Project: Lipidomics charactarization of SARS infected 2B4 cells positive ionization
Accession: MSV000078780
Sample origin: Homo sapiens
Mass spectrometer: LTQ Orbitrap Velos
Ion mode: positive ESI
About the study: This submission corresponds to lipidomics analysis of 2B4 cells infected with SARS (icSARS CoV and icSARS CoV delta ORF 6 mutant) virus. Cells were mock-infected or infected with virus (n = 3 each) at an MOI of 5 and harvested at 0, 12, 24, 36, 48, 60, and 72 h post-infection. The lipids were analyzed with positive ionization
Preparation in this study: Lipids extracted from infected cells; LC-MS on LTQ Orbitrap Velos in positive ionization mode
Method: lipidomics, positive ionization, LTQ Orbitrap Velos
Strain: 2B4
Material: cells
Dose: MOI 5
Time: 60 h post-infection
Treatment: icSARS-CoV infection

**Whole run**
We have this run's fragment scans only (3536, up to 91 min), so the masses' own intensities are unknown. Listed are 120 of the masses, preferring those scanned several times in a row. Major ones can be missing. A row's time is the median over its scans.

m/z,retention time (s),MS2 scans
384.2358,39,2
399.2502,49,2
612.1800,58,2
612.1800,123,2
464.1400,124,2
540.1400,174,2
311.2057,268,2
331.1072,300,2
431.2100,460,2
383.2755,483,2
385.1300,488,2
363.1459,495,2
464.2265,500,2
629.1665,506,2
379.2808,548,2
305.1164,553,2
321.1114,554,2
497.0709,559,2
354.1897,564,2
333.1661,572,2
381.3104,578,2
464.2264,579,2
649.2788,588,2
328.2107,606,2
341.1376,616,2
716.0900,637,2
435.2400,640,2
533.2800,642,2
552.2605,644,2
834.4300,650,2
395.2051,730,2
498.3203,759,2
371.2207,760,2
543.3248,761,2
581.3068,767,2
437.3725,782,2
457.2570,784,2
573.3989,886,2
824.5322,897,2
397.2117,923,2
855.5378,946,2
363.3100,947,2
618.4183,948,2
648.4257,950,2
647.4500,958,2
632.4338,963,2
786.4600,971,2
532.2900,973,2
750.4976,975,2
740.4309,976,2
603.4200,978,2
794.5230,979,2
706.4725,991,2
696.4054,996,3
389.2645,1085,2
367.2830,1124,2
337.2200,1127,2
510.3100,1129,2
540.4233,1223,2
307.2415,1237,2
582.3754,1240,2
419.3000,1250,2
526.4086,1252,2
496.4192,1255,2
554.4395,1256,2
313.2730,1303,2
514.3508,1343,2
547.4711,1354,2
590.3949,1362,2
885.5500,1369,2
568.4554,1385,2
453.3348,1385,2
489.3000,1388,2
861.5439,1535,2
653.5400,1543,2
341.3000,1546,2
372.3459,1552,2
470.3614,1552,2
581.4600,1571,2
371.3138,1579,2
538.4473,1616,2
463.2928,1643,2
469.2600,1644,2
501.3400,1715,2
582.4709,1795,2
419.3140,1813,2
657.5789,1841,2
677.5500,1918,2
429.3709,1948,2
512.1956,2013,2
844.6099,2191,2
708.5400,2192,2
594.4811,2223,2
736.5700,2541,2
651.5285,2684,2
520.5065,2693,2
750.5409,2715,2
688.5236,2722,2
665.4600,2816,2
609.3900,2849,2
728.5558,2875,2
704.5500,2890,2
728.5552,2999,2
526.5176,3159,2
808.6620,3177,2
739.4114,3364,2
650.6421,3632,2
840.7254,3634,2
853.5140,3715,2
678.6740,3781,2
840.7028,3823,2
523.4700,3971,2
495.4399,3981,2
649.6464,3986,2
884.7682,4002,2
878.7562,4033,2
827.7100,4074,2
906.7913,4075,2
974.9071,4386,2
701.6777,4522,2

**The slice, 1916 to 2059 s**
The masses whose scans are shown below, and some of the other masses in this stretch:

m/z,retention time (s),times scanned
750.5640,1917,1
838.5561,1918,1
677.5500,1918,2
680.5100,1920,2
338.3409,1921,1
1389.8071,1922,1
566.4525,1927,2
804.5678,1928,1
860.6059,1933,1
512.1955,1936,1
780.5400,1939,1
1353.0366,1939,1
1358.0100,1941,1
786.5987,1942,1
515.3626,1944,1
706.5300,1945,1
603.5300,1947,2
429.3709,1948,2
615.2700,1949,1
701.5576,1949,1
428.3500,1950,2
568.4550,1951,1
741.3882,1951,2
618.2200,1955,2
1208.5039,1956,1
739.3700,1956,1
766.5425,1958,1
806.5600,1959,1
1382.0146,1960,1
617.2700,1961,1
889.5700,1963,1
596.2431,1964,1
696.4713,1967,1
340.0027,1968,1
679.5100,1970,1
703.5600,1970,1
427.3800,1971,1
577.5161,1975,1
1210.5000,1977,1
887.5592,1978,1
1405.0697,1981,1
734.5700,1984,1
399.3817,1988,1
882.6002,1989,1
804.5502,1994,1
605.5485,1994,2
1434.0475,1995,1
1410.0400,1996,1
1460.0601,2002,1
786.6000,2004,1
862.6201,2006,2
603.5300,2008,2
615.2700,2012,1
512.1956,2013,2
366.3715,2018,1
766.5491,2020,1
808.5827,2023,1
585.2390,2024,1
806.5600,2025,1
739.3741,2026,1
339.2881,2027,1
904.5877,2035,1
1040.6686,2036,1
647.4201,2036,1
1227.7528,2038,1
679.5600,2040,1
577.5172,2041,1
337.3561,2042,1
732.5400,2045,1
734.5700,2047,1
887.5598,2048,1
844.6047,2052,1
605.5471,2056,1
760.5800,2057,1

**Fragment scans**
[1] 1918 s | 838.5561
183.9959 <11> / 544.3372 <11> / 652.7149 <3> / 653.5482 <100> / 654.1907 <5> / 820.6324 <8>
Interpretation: [M+H]+ of PS 40:5, C46H80NO10P (rule-based lipid annotation). Sum composition; the individual chains are not resolved.
Annotated peaks:
544.3372 C28H51NO7P+

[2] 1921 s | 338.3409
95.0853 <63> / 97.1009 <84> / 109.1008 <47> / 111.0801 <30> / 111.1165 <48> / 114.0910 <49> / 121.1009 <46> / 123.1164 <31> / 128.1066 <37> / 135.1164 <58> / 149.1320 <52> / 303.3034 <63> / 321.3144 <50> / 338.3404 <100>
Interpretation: Likely formula C22H43NO ([M+H]+, ion C22H44NO+).
Annotated peaks:
338.3404 precursor
321.3144 C22H41O+ (NH3 lost)
303.3034 C22H39+ (H2O + NH3 lost)
149.1320 C11H17+
135.1164 C10H15+
128.1066 C7H14NO+
123.1164 C9H15+
121.1009 C9H13+
114.0910 C6H12NO+
111.1165 C8H15+
111.0801 C7H11O+
109.1008 C8H13+
97.1009 C7H13+
95.0853 C7H11+

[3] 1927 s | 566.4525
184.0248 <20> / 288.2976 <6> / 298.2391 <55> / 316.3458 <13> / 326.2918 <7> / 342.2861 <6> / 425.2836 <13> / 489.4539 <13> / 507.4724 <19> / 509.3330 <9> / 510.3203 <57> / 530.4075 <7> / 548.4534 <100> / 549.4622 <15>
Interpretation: Ion formula C30H65NO6P+; adduct and structure open. A better scan would help confirm this.

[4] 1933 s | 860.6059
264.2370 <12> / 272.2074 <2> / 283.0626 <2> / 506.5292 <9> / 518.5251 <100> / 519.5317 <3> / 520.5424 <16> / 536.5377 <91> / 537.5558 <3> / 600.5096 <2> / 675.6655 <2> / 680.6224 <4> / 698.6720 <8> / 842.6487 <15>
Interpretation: Best ion formula, uncertain: C46H86NO13+. A better scan would help confirm this.

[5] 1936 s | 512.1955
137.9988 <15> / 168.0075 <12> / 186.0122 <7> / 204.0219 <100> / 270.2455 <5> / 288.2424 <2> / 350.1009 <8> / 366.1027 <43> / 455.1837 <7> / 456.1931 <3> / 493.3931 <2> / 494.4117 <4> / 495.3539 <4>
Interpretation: Ion formula C20H34NO14+; adduct and structure open. A better scan would help confirm this.

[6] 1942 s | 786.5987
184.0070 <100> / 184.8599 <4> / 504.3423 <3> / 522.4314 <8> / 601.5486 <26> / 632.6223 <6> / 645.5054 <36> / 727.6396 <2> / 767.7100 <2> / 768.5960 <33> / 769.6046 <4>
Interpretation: Ion formula C44H85NO8P+; adduct and structure open. A better scan would help confirm this.

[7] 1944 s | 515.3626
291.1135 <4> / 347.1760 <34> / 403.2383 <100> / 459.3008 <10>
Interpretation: [M+H]+ of C32H51O3P; a weak lead is Irgafos 38, CCOP(Oc1c(C)cc(C(C)(C)C)cc1C(C)(C)C)Oc1c(C)cc(C(C)(C)C)cc1C(C)(C)C or something close to it. Likely class: Benzene and substituted derivatives.
Annotated peaks:
459.3008 C28H44O3P+ (C4H8 lost)
403.2383 C24H36O3P+
347.1760 C20H28O3P+
Candidates for C32H51O3P [M+H]+, with the chance of each:
Irgafos 38, CCOP(Oc1c(C)cc(C(C)(C)C)cc1C(C)(C)C)Oc1c(C)cc(C(C)(C)C)cc1C(C)(C)C 0.21
CCCCOP(Oc1ccc(C(C)(C)C)cc1C(C)(C)C)Oc1ccc(C(C)(C)C)cc1C(C)(C)C (in silico) 0.07
tert-butyl bis(2,4-ditert-butylphenyl) phosphite, CC(C)(C)OP(Oc1ccc(C(C)(C)C)cc1C(C)(C)C)Oc1ccc(C(C)(C)C)cc1C(C)(C)C 0.07
other 0.65

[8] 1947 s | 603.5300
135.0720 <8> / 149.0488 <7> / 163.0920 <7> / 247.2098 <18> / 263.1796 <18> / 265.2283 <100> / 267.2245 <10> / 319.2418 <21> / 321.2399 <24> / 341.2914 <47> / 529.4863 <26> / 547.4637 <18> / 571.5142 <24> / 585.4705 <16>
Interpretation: Ion formula C39H71O4+; adduct and structure open. A better scan would help confirm this.

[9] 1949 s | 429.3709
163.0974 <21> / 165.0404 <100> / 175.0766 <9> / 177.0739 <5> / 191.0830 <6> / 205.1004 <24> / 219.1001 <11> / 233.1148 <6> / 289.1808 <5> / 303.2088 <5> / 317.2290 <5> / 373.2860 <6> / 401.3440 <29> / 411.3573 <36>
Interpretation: Best ion formula, uncertain: C29H49O2+. A better scan would help confirm this. Some main peaks are unassigned, so the spectrum may be mixed.

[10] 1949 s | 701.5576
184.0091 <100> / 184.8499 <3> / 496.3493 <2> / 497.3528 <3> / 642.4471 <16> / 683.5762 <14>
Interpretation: Best ion formula, uncertain: C39H78N2O6P+. A better scan would help confirm this.

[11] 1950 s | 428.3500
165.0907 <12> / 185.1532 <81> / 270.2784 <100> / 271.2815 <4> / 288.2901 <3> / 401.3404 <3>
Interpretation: Best ion formula, uncertain: C28H46NO2+. A better scan would help confirm this.
Annotated peaks:
270.2784 C17H36NO+
185.1532 C11H21O2+
165.0907 C10H13O2+

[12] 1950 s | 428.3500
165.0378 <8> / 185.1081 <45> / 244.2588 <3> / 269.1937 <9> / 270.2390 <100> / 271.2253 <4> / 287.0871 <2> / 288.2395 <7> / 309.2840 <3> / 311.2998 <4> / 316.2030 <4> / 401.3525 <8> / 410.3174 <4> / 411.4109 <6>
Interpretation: Best ion formula, uncertain: C28H46NO2+. A better scan would help confirm this. Some main peaks are unassigned, so the spectrum may be mixed.

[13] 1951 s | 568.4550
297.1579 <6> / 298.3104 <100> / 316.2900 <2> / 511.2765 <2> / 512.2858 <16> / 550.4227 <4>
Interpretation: Formula candidates: C33H62NO6+ 0.78. Top candidate: [M+NH4]+ of C33H58O6.

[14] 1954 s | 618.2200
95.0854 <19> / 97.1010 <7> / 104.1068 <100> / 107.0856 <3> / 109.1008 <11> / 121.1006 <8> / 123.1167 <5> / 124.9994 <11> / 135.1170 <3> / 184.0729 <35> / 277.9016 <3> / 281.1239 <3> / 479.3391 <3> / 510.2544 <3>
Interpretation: Fragments with one fitting formula: 123.1167 C9H15+, 121.1006 C9H13+, 109.1008 C8H13+, 104.1068 C5H14NO+, 97.1010 C7H13+, 95.0854 C7H11+.

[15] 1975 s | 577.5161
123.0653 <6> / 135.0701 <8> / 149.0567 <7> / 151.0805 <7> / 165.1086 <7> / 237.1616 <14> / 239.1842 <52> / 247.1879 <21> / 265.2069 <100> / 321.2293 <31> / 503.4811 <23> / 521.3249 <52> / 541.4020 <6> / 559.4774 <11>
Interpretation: Ion formula C37H69O4+; adduct and structure open. A better scan would help confirm this.

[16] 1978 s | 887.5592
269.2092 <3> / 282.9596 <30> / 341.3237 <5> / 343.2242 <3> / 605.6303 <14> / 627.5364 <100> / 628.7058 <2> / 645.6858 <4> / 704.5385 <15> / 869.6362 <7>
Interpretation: Likely the lipid PI 38:4 (C47H83O13P, [M+H]+).
Annotated peaks:
627.5364 C41H71O4+

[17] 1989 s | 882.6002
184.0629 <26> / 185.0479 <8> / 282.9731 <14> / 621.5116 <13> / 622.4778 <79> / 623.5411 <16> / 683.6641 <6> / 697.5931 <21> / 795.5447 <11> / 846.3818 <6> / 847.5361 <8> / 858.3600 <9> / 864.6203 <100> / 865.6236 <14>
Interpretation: Best ion formula, uncertain: C52H85NO8P+. A better scan would help confirm this.

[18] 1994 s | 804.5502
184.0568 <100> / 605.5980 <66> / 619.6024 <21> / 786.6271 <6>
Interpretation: Best ion formula, uncertain: C46H79NO8P+. A better scan would help confirm this.

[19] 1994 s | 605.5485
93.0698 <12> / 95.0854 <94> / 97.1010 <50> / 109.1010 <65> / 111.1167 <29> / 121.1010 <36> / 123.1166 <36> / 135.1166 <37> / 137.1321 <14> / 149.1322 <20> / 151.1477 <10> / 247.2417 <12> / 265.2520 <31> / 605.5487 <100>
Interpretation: Ion formula C39H73O4+; adduct and structure open.
Annotated peaks:
605.5487 precursor
265.2520 C18H33O+
247.2417 C18H31+
151.1477 C11H19+
149.1322 C11H17+
137.1321 C10H17+
135.1166 C10H15+
123.1166 C9H15+
121.1010 C9H13+
111.1167 C8H15+
109.1010 C8H13+
97.1010 C7H13+
95.0854 C7H11+
93.0698 C7H9+

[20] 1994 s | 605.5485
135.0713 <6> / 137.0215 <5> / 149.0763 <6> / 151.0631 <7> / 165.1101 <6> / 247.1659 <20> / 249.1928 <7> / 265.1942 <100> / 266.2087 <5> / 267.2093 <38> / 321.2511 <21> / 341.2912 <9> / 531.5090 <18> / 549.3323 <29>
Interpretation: Likely formula C39H74O5 ([M+H-H2O]+, ion C39H73O4+). Likely class: Glycerolipids. A better scan would help confirm this.
Annotated peaks:
267.2093 C20H27+
265.1942 C20H25+

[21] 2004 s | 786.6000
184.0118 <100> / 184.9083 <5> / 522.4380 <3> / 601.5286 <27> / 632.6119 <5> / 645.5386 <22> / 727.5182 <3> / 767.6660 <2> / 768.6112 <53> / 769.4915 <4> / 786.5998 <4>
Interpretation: Best ion formula, uncertain: C44H85NO8P+. A better scan would help confirm this.
Annotated peaks:
786.5998 precursor
645.5386 C41H74O3P+
601.5286 C36H74O4P+

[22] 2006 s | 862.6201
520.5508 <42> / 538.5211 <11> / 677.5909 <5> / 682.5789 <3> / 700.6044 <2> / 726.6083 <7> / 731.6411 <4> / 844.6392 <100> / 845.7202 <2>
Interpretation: Best ion formula, uncertain: C46H88NO13+. A better scan would help confirm this. Some main peaks are unassigned, so the spectrum may be mixed.

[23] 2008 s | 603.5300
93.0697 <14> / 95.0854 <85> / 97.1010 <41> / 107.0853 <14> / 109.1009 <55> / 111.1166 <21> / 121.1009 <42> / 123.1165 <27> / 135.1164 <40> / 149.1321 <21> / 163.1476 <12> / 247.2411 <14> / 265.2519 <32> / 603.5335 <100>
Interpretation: Likely formula C39H72O5 ([M+H-H2O]+, ion C39H71O4+). Likely class: Glycerolipids.
Annotated peaks:
603.5335 precursor
265.2519 C18H33O+
247.2411 C18H31+
163.1476 C12H19+
149.1321 C11H17+
135.1164 C10H15+
123.1165 C9H15+
121.1009 C9H13+
111.1166 C8H15+
109.1009 C8H13+
107.0853 C8H11+
97.1010 C7H13+
95.0854 C7H11+
93.0697 C7H9+

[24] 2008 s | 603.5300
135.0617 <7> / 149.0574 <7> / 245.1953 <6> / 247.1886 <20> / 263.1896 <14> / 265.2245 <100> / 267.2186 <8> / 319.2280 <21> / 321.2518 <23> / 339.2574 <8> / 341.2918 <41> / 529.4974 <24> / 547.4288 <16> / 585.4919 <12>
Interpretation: Ion formula C39H71O4+; adduct and structure open. A better scan would help confirm this.

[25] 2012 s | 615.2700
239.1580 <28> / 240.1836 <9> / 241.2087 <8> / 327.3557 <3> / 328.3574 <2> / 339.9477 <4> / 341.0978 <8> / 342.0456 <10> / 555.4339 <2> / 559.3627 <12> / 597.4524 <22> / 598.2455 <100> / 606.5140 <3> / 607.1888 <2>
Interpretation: Mass differences fit NH3 to 598.2455. Formula candidates: C32H43N2O8S+ 0.42.

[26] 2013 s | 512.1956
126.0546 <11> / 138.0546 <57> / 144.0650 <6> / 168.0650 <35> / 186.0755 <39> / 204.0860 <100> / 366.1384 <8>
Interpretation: [M+H-H2O]+ of C20H35NO15; a weak lead is globo-H, CC(=O)NC1C(O)OC(CO)C(O)C1OC1OC(CO)C(O)C(O)C1OC1OC(C)C(O)C(O)C1O or something close to it.
Annotated peaks:
366.1384 C14H24NO10+
204.0860 C8H14NO5+
186.0755 C8H12NO4+
168.0650 C8H10NO3+
144.0650 C6H10NO3+
138.0546 C7H8NO2+
126.0546 C6H8NO2+
Candidates for C20H35NO15 [M+H-H2O]+, with the chance of each:
globo-H, CC(=O)NC1C(O)OC(CO)C(O)C1OC1OC(CO)C(O)C(O)C1OC1OC(C)C(O)C(O)C1O 0.27
Glycan Le-X Trisaccharide, CC(=O)NC1C(O)OC(CO)C(OC2OC(CO)C(O)C(O)C2O)C1OC1OC(C)C(O)C(O)C1O 0.08
Glycan Le-A Trisaccharide, CC(=O)NC1C(O)OC(CO)C(OC2OC(C)C(O)C(O)C2O)C1OC1OC(CO)C(O)C(O)C1O 0.06
other 0.59

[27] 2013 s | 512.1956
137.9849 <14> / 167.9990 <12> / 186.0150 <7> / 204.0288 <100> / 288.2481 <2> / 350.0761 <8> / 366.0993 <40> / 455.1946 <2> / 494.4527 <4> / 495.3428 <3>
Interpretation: [M+H-H2O]+ of C20H35NO15; a weak lead is globo-H, CC(=O)NC1C(O)OC(CO)C(O)C1OC1OC(CO)C(O)C(O)C1OC1OC(C)C(O)C(O)C1O or something close to it. A better scan would help confirm this.
Annotated peaks:
204.0288 C10H6NO4+
Candidates for C20H35NO15 [M+H-H2O]+, with the chance of each:
globo-H, CC(=O)NC1C(O)OC(CO)C(O)C1OC1OC(CO)C(O)C(O)C1OC1OC(C)C(O)C(O)C1O 0.28
Glycan Le-X Trisaccharide, CC(=O)NC1C(O)OC(CO)C(OC2OC(CO)C(O)C(O)C2O)C1OC1OC(C)C(O)C(O)C1O 0.07
Glycan Le-A Trisaccharide, CC(=O)NC1C(O)OC(CO)C(OC2OC(C)C(O)C(O)C2O)C1OC1OC(CO)C(O)C(O)C1O 0.05
other 0.60

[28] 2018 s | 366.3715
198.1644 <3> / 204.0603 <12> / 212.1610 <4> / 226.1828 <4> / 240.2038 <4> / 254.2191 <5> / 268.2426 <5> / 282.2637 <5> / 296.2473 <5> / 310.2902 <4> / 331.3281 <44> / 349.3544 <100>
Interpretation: Ion formula C24H48NO+; adduct and structure open. A better scan would help confirm this. Some main peaks are unassigned, so the spectrum may be mixed.

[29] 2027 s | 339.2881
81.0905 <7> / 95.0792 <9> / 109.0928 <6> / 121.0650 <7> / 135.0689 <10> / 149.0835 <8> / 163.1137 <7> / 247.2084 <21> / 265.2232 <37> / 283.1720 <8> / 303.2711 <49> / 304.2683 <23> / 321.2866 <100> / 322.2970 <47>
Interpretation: Ion formula C21H39O3+; adduct and structure open. A better scan would help confirm this. Some main peaks are unassigned, so the spectrum may be mixed.

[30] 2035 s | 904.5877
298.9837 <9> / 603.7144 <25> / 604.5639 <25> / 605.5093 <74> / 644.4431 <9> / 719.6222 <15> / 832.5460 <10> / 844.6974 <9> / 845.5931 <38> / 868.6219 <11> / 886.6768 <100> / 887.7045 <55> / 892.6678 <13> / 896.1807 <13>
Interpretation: Best ion formula, uncertain: C47H87NO13P+.

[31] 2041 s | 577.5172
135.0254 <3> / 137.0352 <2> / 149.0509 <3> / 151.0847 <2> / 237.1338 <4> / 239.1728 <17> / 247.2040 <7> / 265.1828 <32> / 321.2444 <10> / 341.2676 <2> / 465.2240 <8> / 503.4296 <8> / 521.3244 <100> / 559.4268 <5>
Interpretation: Best ion formula, uncertain: C37H69O4+. A better scan would help confirm this. Some main peaks are unassigned, so the spectrum may be mixed.

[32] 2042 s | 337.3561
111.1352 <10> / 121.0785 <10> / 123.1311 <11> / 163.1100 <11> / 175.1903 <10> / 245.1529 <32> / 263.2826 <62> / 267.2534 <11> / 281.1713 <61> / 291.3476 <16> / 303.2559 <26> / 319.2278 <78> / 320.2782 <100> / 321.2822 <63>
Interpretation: Best ion formula, uncertain: C22H45N2+. Some main peaks are unassigned, so the spectrum may be mixed.

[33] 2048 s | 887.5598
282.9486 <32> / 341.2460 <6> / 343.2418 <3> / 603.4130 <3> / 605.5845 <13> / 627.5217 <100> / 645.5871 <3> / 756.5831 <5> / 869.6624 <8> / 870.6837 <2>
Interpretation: A weak lead: PI 38:4, C47H83O13P, [M+H]+.
Annotated peaks:
605.5845 C40H77O3+
282.9486 C6H4O11P+

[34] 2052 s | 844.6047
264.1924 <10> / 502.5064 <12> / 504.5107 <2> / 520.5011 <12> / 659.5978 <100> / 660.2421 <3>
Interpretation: [M+H]+ of PS 40:2, C46H86NO10P (rule-based lipid annotation). Only the total of carbons and double bonds is known.
Annotated peaks:
659.5978 C43H79O4+

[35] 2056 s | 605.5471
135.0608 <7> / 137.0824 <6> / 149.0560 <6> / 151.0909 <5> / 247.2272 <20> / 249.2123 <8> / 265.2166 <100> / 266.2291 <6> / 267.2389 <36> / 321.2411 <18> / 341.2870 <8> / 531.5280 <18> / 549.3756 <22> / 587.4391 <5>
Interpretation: Likely formula C39H74O5 ([M+H-H2O]+, ion C39H73O4+). A better scan would help confirm this.
Annotated peaks:
321.2411 C20H33O3+
265.2166 C17H29O2+
247.2272 C14H31O3+

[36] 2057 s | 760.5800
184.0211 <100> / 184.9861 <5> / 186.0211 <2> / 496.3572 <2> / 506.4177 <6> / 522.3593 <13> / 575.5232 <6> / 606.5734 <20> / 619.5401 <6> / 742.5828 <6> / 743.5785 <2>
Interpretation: Best ion formula, uncertain: C42H83NO8P+. A better scan would help confirm this.

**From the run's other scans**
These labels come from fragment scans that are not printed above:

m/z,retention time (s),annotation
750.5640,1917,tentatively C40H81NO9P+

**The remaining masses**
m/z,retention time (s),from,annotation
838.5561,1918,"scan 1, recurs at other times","PS 40:5, C46H80NO10P [M+H]+ (perhaps background, or a peak's tail)"
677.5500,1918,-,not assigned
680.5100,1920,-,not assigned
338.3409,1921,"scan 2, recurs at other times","probably C22H43NO [M+H]+ (perhaps background, or a peak's tail)"
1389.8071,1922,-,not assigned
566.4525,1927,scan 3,probably C30H65NO6P+
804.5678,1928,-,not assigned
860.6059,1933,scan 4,tentatively C46H86NO13+
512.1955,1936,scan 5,probably C20H34NO14+
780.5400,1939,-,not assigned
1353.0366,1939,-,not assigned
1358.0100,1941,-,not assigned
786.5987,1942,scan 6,probably C44H85NO8P+
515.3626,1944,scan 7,"tentatively Irgafos 38 or an isomer, C32H51O3P [M+H]+, usually a lab contaminant"
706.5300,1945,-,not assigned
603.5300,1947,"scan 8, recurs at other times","probably C39H71O4+ (perhaps background, or a peak's tail)"
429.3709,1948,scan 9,tentatively C29H49O2+ (the spectrum may be mixed)
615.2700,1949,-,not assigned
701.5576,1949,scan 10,tentatively C39H78N2O6P+
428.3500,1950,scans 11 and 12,tentatively C28H46NO2+
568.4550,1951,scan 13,not assigned
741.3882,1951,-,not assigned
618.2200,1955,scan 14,not assigned
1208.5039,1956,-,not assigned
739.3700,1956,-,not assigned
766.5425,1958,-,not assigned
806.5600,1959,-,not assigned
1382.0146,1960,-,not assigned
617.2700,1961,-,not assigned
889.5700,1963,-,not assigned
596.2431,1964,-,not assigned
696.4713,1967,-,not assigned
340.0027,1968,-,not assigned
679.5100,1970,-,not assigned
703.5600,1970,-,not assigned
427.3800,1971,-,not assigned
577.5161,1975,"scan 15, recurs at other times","probably C37H69O4+ (perhaps background, or a peak's tail)"
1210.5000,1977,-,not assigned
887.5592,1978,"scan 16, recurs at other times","likely PI 38:4, C47H83O13P [M+H]+ (perhaps background, or a peak's tail)"
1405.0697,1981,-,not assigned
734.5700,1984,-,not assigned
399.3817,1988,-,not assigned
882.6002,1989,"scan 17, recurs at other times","tentatively C52H85NO8P+ (perhaps background, or a peak's tail)"
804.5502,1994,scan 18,tentatively C46H79NO8P+
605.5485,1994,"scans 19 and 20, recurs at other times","probably C39H74O5 [M+H-H2O]+ (perhaps background, or a peak's tail)"
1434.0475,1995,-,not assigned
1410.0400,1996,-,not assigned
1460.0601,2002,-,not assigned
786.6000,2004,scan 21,tentatively C44H85NO8P+
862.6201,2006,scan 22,tentatively C46H88NO13+ (the spectrum may be mixed)
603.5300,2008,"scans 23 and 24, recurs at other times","probably C39H72O5 [M+H-H2O]+ (perhaps background, or a peak's tail)"
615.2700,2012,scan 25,not assigned
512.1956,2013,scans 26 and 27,"tentatively globo-H or an isomer, C20H35NO15 [M+H-H2O]+"
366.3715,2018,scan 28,probably C24H48NO+ (the spectrum may be mixed)
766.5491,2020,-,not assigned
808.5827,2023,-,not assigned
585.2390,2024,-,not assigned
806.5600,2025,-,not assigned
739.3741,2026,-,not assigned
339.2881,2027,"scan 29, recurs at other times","probably C21H39O3+ (the spectrum may be mixed) (perhaps background, or a peak's tail)"
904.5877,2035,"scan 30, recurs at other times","tentatively C47H87NO13P+ (perhaps background, or a peak's tail)"
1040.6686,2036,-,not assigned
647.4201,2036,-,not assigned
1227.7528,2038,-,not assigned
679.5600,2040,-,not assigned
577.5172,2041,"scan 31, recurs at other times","tentatively C37H69O4+ (the spectrum may be mixed) (perhaps background, or a peak's tail)"
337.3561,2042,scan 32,tentatively C22H45N2+ (the spectrum may be mixed)
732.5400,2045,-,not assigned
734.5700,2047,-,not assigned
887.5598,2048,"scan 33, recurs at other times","tentatively PI 38:4, C47H83O13P [M+H]+ (perhaps background, or a peak's tail)"
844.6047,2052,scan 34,"PS 40:2, C46H86NO10P [M+H]+"
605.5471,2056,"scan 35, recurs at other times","probably C39H74O5 [M+H-H2O]+ (perhaps background, or a peak's tail)"
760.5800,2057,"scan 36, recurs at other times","tentatively C42H83NO8P+ (perhaps background, or a peak's tail)"